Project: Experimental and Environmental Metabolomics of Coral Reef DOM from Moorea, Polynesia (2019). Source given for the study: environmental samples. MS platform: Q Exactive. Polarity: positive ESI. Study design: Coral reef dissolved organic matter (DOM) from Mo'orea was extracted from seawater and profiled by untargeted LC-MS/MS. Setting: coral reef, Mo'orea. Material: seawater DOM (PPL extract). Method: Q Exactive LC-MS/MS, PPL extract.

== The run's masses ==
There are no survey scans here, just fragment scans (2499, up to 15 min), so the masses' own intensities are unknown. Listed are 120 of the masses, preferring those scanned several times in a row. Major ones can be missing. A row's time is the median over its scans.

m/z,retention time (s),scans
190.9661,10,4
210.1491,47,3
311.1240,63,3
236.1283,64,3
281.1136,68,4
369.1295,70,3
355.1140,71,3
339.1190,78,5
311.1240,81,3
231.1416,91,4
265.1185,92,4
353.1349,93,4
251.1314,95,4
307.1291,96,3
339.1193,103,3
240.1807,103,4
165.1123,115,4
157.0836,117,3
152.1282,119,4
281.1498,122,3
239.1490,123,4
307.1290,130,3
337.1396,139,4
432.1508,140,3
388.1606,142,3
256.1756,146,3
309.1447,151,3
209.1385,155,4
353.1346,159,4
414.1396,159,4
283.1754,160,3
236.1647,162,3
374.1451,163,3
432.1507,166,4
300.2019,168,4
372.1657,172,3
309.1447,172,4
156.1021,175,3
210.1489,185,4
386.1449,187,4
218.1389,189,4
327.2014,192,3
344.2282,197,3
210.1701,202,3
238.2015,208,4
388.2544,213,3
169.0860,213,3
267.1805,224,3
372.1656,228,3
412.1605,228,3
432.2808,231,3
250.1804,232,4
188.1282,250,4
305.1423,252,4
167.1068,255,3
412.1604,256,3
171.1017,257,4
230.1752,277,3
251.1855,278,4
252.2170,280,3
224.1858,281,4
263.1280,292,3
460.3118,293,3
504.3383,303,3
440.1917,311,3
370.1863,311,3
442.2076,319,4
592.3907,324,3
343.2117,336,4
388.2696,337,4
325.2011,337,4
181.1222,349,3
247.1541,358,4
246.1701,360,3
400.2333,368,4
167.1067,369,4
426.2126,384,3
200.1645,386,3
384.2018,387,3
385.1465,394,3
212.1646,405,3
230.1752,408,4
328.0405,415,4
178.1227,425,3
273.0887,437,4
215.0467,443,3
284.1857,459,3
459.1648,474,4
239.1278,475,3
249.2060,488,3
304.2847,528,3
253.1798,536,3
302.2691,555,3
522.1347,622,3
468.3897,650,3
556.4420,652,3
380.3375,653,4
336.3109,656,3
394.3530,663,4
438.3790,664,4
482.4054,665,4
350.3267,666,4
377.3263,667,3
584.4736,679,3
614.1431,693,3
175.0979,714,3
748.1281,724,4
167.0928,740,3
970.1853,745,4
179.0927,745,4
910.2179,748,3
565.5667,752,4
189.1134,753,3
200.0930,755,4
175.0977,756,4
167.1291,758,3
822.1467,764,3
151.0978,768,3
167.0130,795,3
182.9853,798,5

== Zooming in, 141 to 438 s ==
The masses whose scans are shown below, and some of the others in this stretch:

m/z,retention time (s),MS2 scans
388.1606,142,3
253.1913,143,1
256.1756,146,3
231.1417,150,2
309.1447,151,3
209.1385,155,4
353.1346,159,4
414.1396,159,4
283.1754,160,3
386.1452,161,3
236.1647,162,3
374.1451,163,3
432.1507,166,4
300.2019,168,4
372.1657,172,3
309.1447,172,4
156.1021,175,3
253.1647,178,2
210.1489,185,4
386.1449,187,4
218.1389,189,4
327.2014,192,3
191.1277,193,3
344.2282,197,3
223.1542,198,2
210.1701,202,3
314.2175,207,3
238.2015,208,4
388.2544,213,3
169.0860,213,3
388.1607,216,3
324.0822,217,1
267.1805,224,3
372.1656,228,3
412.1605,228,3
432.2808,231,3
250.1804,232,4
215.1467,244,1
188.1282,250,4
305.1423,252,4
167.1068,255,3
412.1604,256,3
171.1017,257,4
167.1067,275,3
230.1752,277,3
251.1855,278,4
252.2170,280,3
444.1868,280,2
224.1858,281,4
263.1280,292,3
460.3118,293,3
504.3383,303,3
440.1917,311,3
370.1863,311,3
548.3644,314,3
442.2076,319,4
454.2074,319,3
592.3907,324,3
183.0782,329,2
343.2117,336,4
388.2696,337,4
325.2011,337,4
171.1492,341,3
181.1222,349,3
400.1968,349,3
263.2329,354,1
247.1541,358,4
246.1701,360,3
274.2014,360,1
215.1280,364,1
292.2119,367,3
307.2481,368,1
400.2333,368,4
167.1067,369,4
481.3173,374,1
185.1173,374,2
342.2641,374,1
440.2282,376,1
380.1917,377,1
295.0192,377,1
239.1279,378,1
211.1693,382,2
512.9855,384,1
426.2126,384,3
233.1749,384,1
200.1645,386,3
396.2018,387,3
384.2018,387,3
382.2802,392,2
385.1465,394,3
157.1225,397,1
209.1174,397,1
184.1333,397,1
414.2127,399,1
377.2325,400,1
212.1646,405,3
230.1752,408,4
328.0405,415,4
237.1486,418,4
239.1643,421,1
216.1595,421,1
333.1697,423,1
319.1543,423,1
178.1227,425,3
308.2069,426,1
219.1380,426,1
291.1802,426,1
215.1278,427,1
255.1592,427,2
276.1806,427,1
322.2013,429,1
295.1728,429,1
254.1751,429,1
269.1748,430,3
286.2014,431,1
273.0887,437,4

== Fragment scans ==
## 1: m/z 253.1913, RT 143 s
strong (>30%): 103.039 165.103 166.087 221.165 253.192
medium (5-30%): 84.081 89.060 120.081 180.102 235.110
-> Tentative composition C14H25N2O2+. This ion alone may not settle the call. (p = 0.58).
Assigned peaks:
  84.081 = C5H10N+
  120.081 = C8H10N+
  165.103 = C9H13N2O+
  166.087 = C9H12NO2+
  180.102 = C10H14NO2+
  221.165 = C13H21N2O+
  253.192 = precursor

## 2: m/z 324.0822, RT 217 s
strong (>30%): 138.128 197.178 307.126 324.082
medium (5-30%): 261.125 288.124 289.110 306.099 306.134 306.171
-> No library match. No formula scored well.

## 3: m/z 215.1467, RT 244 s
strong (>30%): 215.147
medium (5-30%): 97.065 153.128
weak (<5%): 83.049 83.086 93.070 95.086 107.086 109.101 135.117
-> Tentative composition C12H23OS+. (p = 0.54).
Assigned peaks:
  83.049 = C5H7O+
  83.086 = C6H11+
  93.070 = C7H9+
  95.086 = C7H11+
  97.065 = C6H9O+
  107.086 = C8H11+
  109.101 = C8H13+
  135.117 = C10H15+
  153.128 = C10H17O+
  215.147 = precursor

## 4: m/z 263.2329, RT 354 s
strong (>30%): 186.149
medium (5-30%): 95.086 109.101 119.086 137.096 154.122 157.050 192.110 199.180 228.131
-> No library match. Ranked ion formulas (unconfirmed): C13H31N2O3+, score 0.20.

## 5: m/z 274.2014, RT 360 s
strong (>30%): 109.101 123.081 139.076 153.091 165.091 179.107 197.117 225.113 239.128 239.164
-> Likely formula C14H24O4 ([M+NH4]+, ion C14H28NO4+). (p = 0.86).
Assigned peaks:
  109.101 = C8H13+
  123.081 = C8H11O+
  139.076 = C8H11O2+
  179.107 = C11H15O2+
  197.117 = C11H17O3+
  239.164 = C14H23O3+

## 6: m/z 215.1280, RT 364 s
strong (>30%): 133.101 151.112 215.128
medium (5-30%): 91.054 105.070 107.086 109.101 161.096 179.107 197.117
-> A weak lead: FA 11:2;O2, C11H18O4, [M+H]+. (p = 0.61).
Assigned peaks:
  91.054 = C7H7+
  105.070 = C8H9+
  107.086 = C8H11+
  109.101 = C8H13+
  133.101 = C10H13+
  151.112 = C10H15O+
  161.096 = C11H13O+
  179.107 = C11H15O2+
  197.117 = C11H17O3+
  215.128 = precursor

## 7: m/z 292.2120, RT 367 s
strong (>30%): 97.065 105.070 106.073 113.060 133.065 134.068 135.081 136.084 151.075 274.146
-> Tentative composition C14H30NO5+. A better scan would help confirm this. (p = 0.75).
Assigned peaks:
  97.065 = C6H9O+
  105.070 = C8H9+
  113.060 = C6H9O2+
  133.065 = C9H9O+
  135.081 = C9H11O+
  151.075 = C9H11O2+

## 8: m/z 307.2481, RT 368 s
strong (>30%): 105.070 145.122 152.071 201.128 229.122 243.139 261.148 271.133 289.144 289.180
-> Tentative composition C16H35O5+. A better scan would help confirm this.

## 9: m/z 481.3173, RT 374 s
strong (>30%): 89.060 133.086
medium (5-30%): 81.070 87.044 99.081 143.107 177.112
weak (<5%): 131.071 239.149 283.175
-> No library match. Ranked ion formulas (unconfirmed): C27H45O7+, score 0.28. Fragments with one fitting formula: 143.107 C8H15O2+, 133.086 C6H13O3+, 99.081 C6H11O+, 89.060 C4H9O2+, 87.044 C4H7O2+, 81.070 C6H9+.

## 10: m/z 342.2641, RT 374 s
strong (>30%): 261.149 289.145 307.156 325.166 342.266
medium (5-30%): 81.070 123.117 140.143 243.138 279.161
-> Tentative composition C19H36NO4+. Some main peaks are unassigned, so the spectrum may be mixed.

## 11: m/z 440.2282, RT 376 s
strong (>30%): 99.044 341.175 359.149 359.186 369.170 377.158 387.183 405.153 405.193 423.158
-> Likely formula C22H30O8 ([M+NH4]+, ion C22H34NO8+). (p = 0.91).
Assigned peaks:
  99.044 = C5H7O2+
  341.175 = C21H25O4+
  359.149 = C20H23O6+
  359.186 = C21H27O5+
  369.170 = C22H25O5+

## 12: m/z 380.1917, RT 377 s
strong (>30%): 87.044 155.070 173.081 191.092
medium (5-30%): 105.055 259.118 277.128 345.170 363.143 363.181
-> [M+NH4]+ of C16H26O9; best candidate, uncertain: CC(O)CC(=O)OC(C)CC(=O)OC(C)CC(=O)OC(C)CC(=O)O. (p = 0.70). Class: Carboxylic acids and derivatives.
Assigned peaks:
  87.044 = C4H7O2+
  105.055 = C4H9O3+
  155.070 = C8H11O3+
  173.081 = C8H13O4+
  191.092 = C8H15O5+
  259.118 = C12H19O6+
  277.128 = C12H21O7+
Candidates for C16H26O9 [M+NH4]+, with the chance of each:
  CC(O)CC(=O)OC(C)CC(=O)OC(C)CC(=O)OC(C)CC(=O)O: 70%
  something else: 30%

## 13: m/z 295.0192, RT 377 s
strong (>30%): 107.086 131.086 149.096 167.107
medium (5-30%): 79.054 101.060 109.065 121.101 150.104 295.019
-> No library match. No formula scored well. Fragments with one fitting formula: 79.054 C6H7+.

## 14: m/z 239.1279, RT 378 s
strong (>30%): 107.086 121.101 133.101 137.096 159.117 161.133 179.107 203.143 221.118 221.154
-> Likely formula C13H18O4 ([M+H]+, ion C13H19O4+). (p = 0.84).
Assigned peaks:
  107.086 = C8H11+
  121.101 = C9H13+
  133.101 = C10H13+
  137.096 = C9H13O+
  159.117 = C12H15+
  161.133 = C12H17+
  179.107 = C11H15O2+
  221.118 = C13H17O3+

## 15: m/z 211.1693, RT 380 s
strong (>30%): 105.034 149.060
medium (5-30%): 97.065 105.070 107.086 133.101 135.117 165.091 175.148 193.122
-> Likely formula C13H22O2 ([M+H]+, ion C13H23O2+).

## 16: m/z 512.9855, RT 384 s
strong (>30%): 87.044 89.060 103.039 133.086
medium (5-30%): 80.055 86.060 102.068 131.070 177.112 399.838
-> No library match. No formula scored well. Fragments with one fitting formula: 133.086 C6H13O3+, 131.070 C6H11O3+, 103.039 C4H7O3+, 89.060 C4H9O2+, 87.044 C4H7O2+, 86.060 C4H8NO+.

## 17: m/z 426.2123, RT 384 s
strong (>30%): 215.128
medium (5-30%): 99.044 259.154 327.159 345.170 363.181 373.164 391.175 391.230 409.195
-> Likely formula C21H28O8 ([M+NH4]+, ion C21H32NO8+). A better scan would help confirm this. (p = 0.92).
Assigned peaks:
  99.044 = C5H7O2+
  215.128 = C11H19O4+
  259.154 = C13H23O5+
  327.159 = C20H23O4+
  345.170 = C20H25O5+
  363.181 = C20H27O6+
  373.164 = C21H25O6+
  391.175 = C21H27O7+

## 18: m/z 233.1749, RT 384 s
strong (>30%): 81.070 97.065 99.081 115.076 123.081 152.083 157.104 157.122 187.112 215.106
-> Composition C12H25O4+; not identified further. A better scan would help confirm this. (p = 0.95).
Assigned peaks:
  81.070 = C6H9+
  97.065 = C6H9O+
  99.081 = C6H11O+
  115.076 = C6H11O2+
  123.081 = C8H11O+
  157.122 = C9H17O2+

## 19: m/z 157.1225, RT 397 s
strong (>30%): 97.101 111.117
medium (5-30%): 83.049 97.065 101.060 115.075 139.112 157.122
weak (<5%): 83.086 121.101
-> Likely formula C9H16O2 ([M+H]+, ion C9H17O2+). (p = 0.98). Class: Lactones.
Assigned peaks:
  83.049 = C5H7O+
  97.065 = C6H9O+
  97.101 = C7H13+
  101.060 = C5H9O2+
  111.117 = C8H15+
  115.075 = C6H11O2+
  121.101 = C9H13+
  139.112 = C9H15O+
  157.122 = precursor
Candidates for C9H16O2 [M+H]+, with the chance of each:
  3-Methyl-4-octanolide, CCCCC1OC(=O)CC1C: 9%
  4,4-dimethyl-5-propan-2-yloxolan-2-one, CC(C)C1OC(=O)CC1(C)C: 6%
  4-butyl-4-methyloxolan-2-one, CCCCC1(C)COC(=O)C1: 5%
  something else: 80%

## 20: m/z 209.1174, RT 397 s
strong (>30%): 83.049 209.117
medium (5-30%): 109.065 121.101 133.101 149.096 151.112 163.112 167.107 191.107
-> Composition C12H17O3+; not identified further. (p = 0.99).
Assigned peaks:
  83.049 = C5H7O+
  109.065 = C7H9O+
  121.101 = C9H13+
  133.101 = C10H13+
  149.096 = C10H13O+
  151.112 = C10H15O+
  163.112 = C11H15O+
  167.107 = C10H15O2+
  191.107 = C12H15O2+
  209.117 = precursor

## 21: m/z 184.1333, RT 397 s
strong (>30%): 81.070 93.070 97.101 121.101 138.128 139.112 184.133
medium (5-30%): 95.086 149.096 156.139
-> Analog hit: Sebacic acid | O=C(O)CCCCCCCCC(=O)O | [M+H-H2O]+ | delta -0.9840 | +HN -O. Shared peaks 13, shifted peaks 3. That gives C10H18NO2+. The scaffold is a hypothesis.
Assigned peaks:
  81.070 = C6H9+
  93.070 = C7H9+
  95.086 = C7H11+
  97.101 = C7H13+
  121.101 = C9H13+
  138.128 = C9H16N+
  139.112 = C9H15O+
  149.096 = C10H13O+
  156.139 = C9H18NO+
  184.133 = precursor

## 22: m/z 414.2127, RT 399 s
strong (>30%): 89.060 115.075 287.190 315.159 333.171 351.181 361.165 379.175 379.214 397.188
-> Composition C20H32NO8+; not identified further. (p = 0.99).
Assigned peaks:
  89.060 = C4H9O2+
  115.075 = C6H11O2+
  315.159 = C19H23O4+
  333.171 = C19H25O5+
  351.181 = C19H27O6+
  361.165 = C20H25O6+
  379.175 = C20H27O7+

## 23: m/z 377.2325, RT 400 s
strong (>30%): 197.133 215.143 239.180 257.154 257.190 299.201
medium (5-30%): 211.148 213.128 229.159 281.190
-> Composition C22H33O5+; not identified further. (p = 1.00).
Assigned peaks:
  197.133 = C15H17+
  211.148 = C16H19+
  213.128 = C15H17O+
  215.143 = C15H19O+
  229.159 = C16H21O+
  239.180 = C18H23+
  257.154 = C17H21O2+
  257.190 = C18H25O+
  281.190 = C20H25O+
  299.201 = C20H27O2+

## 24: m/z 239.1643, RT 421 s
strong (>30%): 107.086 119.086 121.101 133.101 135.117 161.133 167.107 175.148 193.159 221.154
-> Likely formula C14H22O3 ([M+H]+, ion C14H23O3+). (p = 0.86).
Assigned peaks:
  107.086 = C8H11+
  119.086 = C9H11+
  121.101 = C9H13+
  133.101 = C10H13+
  135.117 = C10H15+
  161.133 = C12H17+
  167.107 = C10H15O2+
  175.148 = C13H19+
  193.159 = C13H21O+
  221.154 = C14H21O2+

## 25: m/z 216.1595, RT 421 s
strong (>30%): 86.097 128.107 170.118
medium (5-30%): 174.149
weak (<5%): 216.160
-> C11H21NO3, seen as [M+H]+; assigned to Ethyl 3-(N-butylacetamido)propionate, CCCCN(CCC(=O)OCC)C(C)=O. (p = 0.96). Class: Carboxylic acids and derivatives.
Assigned peaks:
  86.097 = C5H12N+
  128.107 = C7H14NO+
  170.118 = C9H16NO2+
  174.149 = C9H20NO2+
  216.160 = precursor
Candidates for C11H21NO3 [M+H]+, with the chance of each:
  Ethyl 3-(N-butylacetamido)propionate, CCCCN(CCC(=O)OCC)C(C)=O: 96%
  something else: 4%

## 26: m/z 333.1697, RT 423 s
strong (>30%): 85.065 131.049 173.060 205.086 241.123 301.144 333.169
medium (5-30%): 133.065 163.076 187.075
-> Composition C19H25O5+; not identified further. (p = 1.00).
Assigned peaks:
  85.065 = C5H9O+
  131.049 = C9H7O+
  133.065 = C9H9O+
  163.076 = C10H11O2+
  173.060 = C11H9O2+
  187.075 = C12H11O2+
  205.086 = C12H13O3+
  241.123 = C16H17O2+
  301.144 = C18H21O4+
  333.169 = precursor

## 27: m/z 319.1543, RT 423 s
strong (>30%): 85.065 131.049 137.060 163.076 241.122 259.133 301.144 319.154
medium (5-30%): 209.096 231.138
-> Composition C18H23O5+; not identified further. (p = 0.99).
Assigned peaks:
  85.065 = C5H9O+
  131.049 = C9H7O+
  137.060 = C8H9O2+
  163.076 = C10H11O2+
  209.096 = C15H13O+
  231.138 = C15H19O2+
  241.122 = C16H17O2+
  259.133 = C16H19O3+
  301.144 = C18H21O4+
  319.154 = precursor

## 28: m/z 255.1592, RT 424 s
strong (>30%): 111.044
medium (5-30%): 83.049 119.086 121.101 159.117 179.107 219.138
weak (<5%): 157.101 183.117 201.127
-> Likely formula C14H22O4 ([M+H]+, ion C14H23O4+). (p = 0.98).
Assigned peaks:
  83.049 = C5H7O+
  111.044 = C6H7O2+
  119.086 = C9H11+
  121.101 = C9H13+
  157.101 = C12H13+
  159.117 = C12H15+
  179.107 = C11H15O2+
  183.117 = C14H15+
  201.127 = C14H17O+
  219.138 = C14H19O2+

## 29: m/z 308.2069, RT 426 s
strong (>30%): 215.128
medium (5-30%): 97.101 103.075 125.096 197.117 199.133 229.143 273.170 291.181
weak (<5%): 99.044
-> Likely formula C14H26O6 ([M+NH4]+, ion C14H30NO6+). (p = 1.00). Class: Hydroxy acids and derivatives.
Assigned peaks:
  97.101 = C7H13+
  99.044 = C5H7O2+
  103.075 = C5H11O2+
  125.096 = C8H13O+
  197.117 = C11H17O3+
  199.133 = C11H19O3+
  215.128 = C11H19O4+
  229.143 = C12H21O4+
  273.170 = C14H25O5+
  291.181 = C14H27O6+
Candidates for C14H26O6 [M+NH4]+, with the chance of each:
  COCCOCCOC(=O)CCCCCCCC(=O)O (in silico): 13%
  something else: 87%

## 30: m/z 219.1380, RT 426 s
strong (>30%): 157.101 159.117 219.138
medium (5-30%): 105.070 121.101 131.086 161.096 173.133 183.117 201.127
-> Elutes with scan 28, and the two masses fit one molecule, C14H22O4, as [M+H]+ there and [M+H-2H2O]+ here. So this ion is probably C14H19O2+.
Assigned peaks:
  105.070 = C8H9+
  121.101 = C9H13+
  131.086 = C10H11+
  157.101 = C12H13+
  159.117 = C12H15+
  161.096 = C11H13O+
  173.133 = C13H17+
  183.117 = C14H15+
  201.127 = C14H17O+
  219.138 = precursor

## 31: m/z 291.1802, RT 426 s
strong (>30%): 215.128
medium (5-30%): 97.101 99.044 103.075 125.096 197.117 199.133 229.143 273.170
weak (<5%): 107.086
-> Appears at about the same time as scan 29, and the two masses fit one molecule, C14H26O6, as [M+NH4]+ there and [M+H]+ here. So this ion is probably C14H27O6+.
Assigned peaks:
  97.101 = C7H13+
  99.044 = C5H7O2+
  103.075 = C5H11O2+
  107.086 = C8H11+
  125.096 = C8H13O+
  197.117 = C11H17O3+
  199.133 = C11H19O3+
  215.128 = C11H19O4+
  229.143 = C12H21O4+
  273.170 = C14H25O5+

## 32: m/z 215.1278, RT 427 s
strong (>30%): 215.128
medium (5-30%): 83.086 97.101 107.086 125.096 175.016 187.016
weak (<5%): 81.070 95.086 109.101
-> Composition C11H19O4+; not identified further. (p = 1.00).
Assigned peaks:
  81.070 = C6H9+
  83.086 = C6H11+
  95.086 = C7H11+
  97.101 = C7H13+
  107.086 = C8H11+
  109.101 = C8H13+
  125.096 = C8H13O+
  215.128 = precursor

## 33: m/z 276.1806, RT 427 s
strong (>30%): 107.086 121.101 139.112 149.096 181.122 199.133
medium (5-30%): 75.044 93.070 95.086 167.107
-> Composition C13H26NO5+; not identified further. (p = 1.00).
Assigned peaks:
  75.044 = C3H7O2+
  93.070 = C7H9+
  95.086 = C7H11+
  107.086 = C8H11+
  121.101 = C9H13+
  139.112 = C9H15O+
  149.096 = C10H13O+
  167.107 = C10H15O2+
  181.122 = C11H17O2+
  199.133 = C11H19O3+

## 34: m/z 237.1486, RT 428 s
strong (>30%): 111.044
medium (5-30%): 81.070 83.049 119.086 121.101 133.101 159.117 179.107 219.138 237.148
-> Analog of 7-methylidene-10-oxo-4-propan-2-ylundec-5-enoic acid (C=C(C=CC(CCC(=O)O)C(C)C)CCC(C)=O); mass difference -16.0313, -CH4. 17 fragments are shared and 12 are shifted. That gives C14H20O3 ([M+H]+). The link is tentative.
Assigned peaks:
  81.070 = C6H9+
  111.044 = C6H7O2+
  119.086 = C9H11+
  121.101 = C9H13+
  133.101 = C10H13+
  159.117 = C12H15+
  179.107 = C11H15O2+
  219.138 = C14H19O2+
  237.148 = precursor

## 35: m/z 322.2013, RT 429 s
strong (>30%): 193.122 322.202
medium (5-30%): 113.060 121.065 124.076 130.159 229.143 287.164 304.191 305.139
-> Composition C18H28NO4+; not identified further. (p = 0.98).
Assigned peaks:
  113.060 = C6H9O2+
  121.065 = C8H9O+
  124.076 = C7H10NO+
  130.159 = C8H20N+
  193.122 = C12H17O2+
  229.143 = C12H21O4+
  287.164 = C18H23O3+
  304.191 = C18H26NO3+
  322.202 = precursor

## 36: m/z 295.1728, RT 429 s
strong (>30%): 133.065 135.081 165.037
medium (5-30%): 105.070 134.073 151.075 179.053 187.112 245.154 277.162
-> Composition C17H27O2S+; not identified further. (p = 0.91).
Assigned peaks:
  105.070 = C8H9+
  133.065 = C9H9O+
  134.073 = C9H10O+•
  135.081 = C9H11O+
  151.075 = C9H11O2+
  165.037 = C9H9OS+
  179.053 = C10H11OS+
  187.112 = C13H15O+
  245.154 = C16H21O2+
  277.162 = C17H25OS+

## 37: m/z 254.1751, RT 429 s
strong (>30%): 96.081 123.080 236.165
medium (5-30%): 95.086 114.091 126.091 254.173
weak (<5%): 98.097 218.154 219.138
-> Composition C14H24NO3+; not identified further. (p = 1.00).
Assigned peaks:
  95.086 = C7H11+
  96.081 = C6H10N+
  98.097 = C6H12N+
  114.091 = C6H12NO+
  123.080 = C8H11O+
  126.091 = C7H12NO+
  219.138 = C14H19O2+
  236.165 = C14H22NO2+
  254.173 = precursor

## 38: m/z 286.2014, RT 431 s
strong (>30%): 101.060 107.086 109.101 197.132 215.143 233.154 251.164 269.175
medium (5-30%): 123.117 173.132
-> Composition C15H28NO4+; not identified further. (p = 1.00).
Assigned peaks:
  101.060 = C5H9O2+
  107.086 = C8H11+
  109.101 = C8H13+
  123.117 = C9H15+
  173.132 = C13H17+
  197.132 = C15H17+
  215.143 = C15H19O+
  233.154 = C15H21O2+
  251.164 = C15H23O3+
  269.175 = C15H25O4+

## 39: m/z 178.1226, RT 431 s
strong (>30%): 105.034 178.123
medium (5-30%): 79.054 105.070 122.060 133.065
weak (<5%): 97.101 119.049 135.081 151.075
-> Likely formula C11H15NO ([M+H]+, ion C11H16NO+). (p = 0.85).
Assigned peaks:
  79.054 = C6H7+
  97.101 = C7H13+
  105.034 = C7H5O+
  105.070 = C8H9+
  119.049 = C8H7O+
  122.060 = C7H8NO+
  133.065 = C9H9O+
  135.081 = C9H11O+
  178.123 = precursor

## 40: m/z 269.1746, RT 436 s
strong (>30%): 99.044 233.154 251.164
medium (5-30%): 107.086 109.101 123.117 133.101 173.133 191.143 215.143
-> Composition C15H25O4+; not identified further. (p = 1.00).
Assigned peaks:
  99.044 = C5H7O2+
  107.086 = C8H11+
  109.101 = C8H13+
  123.117 = C9H15+
  133.101 = C10H13+
  173.133 = C13H17+
  191.143 = C13H19O+
  215.143 = C15H19O+
  233.154 = C15H21O2+
  251.164 = C15H23O3+

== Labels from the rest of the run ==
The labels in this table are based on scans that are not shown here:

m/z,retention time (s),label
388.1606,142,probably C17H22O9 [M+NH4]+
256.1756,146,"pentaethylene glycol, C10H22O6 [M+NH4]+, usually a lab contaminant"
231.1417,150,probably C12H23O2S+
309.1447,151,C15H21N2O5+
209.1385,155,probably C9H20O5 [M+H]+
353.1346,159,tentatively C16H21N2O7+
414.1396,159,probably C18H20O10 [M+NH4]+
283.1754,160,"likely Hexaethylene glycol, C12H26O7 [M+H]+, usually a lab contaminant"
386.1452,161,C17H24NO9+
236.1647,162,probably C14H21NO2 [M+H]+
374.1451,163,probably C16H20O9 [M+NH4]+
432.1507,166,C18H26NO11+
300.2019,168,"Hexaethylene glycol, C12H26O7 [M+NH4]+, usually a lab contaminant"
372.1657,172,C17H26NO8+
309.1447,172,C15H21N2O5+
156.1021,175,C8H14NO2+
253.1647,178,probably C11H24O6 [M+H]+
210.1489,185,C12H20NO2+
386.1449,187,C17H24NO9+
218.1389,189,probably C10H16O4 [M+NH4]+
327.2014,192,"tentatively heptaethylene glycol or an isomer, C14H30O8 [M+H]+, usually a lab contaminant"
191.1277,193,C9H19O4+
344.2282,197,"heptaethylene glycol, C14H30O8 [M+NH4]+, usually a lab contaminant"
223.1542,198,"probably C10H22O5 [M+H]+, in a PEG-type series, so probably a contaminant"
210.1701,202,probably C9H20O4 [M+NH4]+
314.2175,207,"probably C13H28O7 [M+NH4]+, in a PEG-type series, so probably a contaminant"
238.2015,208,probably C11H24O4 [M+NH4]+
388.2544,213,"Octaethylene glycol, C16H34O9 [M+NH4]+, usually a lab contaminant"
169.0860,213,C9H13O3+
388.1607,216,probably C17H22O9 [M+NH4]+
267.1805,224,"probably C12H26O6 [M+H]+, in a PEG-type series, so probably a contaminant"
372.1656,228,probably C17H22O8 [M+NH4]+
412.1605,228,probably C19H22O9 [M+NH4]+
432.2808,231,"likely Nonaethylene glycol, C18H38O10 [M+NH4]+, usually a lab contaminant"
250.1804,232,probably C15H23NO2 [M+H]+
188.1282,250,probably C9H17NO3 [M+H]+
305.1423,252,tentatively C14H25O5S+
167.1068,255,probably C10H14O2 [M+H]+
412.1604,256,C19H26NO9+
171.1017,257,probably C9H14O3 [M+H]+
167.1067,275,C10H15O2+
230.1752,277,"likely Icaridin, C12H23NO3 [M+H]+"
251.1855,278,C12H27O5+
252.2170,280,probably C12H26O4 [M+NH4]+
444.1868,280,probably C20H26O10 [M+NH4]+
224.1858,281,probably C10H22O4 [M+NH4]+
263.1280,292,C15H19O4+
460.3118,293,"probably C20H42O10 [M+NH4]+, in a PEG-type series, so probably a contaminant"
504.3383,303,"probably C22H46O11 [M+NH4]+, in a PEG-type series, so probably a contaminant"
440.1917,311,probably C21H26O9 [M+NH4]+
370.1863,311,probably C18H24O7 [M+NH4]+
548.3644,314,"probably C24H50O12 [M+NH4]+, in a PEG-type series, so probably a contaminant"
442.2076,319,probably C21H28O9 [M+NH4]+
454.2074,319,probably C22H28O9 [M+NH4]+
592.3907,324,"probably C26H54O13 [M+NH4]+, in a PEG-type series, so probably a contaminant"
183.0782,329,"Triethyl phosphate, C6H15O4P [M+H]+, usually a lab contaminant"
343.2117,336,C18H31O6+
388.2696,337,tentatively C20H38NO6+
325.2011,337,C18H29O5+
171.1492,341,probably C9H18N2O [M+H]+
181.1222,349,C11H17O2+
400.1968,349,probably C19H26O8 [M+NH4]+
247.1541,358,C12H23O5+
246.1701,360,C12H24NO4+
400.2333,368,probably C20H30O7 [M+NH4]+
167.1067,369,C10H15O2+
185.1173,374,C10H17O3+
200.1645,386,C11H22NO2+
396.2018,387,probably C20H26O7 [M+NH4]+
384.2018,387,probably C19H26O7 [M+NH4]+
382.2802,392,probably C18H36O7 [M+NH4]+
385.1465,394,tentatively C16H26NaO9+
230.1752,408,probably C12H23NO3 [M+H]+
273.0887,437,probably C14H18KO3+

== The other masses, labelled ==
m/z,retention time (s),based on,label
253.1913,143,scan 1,tentatively C14H25N2O2+
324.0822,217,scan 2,unknown
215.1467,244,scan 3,tentatively C12H23OS+
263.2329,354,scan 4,unknown
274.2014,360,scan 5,probably C14H24O4 [M+NH4]+
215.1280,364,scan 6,"tentatively FA 11:2;O2, C11H18O4 [M+H]+"
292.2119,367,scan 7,tentatively C14H30NO5+
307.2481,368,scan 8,tentatively C16H35O5+
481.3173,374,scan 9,unknown
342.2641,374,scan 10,tentatively C19H36NO4+ (the spectrum may be mixed)
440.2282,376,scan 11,probably C22H30O8 [M+NH4]+
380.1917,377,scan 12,"tentatively CC(O)CC(=O)OC(C)CC(=O)OC(C)CC(=O)OC(C)CC(=O)O, C16H26O9 [M+NH4]+"
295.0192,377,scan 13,unknown
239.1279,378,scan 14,probably C13H18O4 [M+H]+
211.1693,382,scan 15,probably C13H22O2 [M+H]+
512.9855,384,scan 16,unknown
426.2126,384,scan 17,probably C21H28O8 [M+NH4]+
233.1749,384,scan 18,probably C12H25O4+
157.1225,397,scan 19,probably C9H16O2 [M+H]+
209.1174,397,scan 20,C12H17O3+
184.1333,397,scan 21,C10H18NO2+
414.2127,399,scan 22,C20H32NO8+
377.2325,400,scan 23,C22H33O5+
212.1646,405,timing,probably [M+H-H2O]+ of the molecule that gives 230.1752 (C12H23NO3)
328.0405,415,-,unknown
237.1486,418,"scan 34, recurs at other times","probably C14H20O3 [M+H]+ (perhaps background, or a peak's tail)"
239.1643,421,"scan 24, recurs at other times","probably C14H22O3 [M+H]+ (perhaps background, or a peak's tail)"
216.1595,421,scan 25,"Ethyl 3-(N-butylacetamido)propionate, C11H21NO3 [M+H]+"
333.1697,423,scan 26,C19H25O5+
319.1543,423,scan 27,C18H23O5+
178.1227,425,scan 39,probably C11H15NO [M+H]+
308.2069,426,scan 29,probably C14H26O6 [M+NH4]+
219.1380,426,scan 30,C14H19O2+
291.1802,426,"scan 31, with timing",probably [M+H]+ of the molecule that gives 308.2069 (C14H26O6)
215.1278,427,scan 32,C11H19O4+
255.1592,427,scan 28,probably C14H22O4 [M+H]+
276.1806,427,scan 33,C13H26NO5+
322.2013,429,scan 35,C18H28NO4+
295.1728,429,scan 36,C17H27O2S+
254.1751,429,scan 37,C14H24NO3+
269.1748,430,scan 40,C15H25O4+
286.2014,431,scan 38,C15H28NO4+

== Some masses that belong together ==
- At 408 s, 2 masses probably come from one molecule, C12H23NO3: 230.1752 [M+H]+ and 212.1646 [M+H-H2O]+.
- At 426 s, 2 masses probably come from one molecule, C14H26O6: 308.2069 [M+NH4]+ and 291.1802 [M+H]+.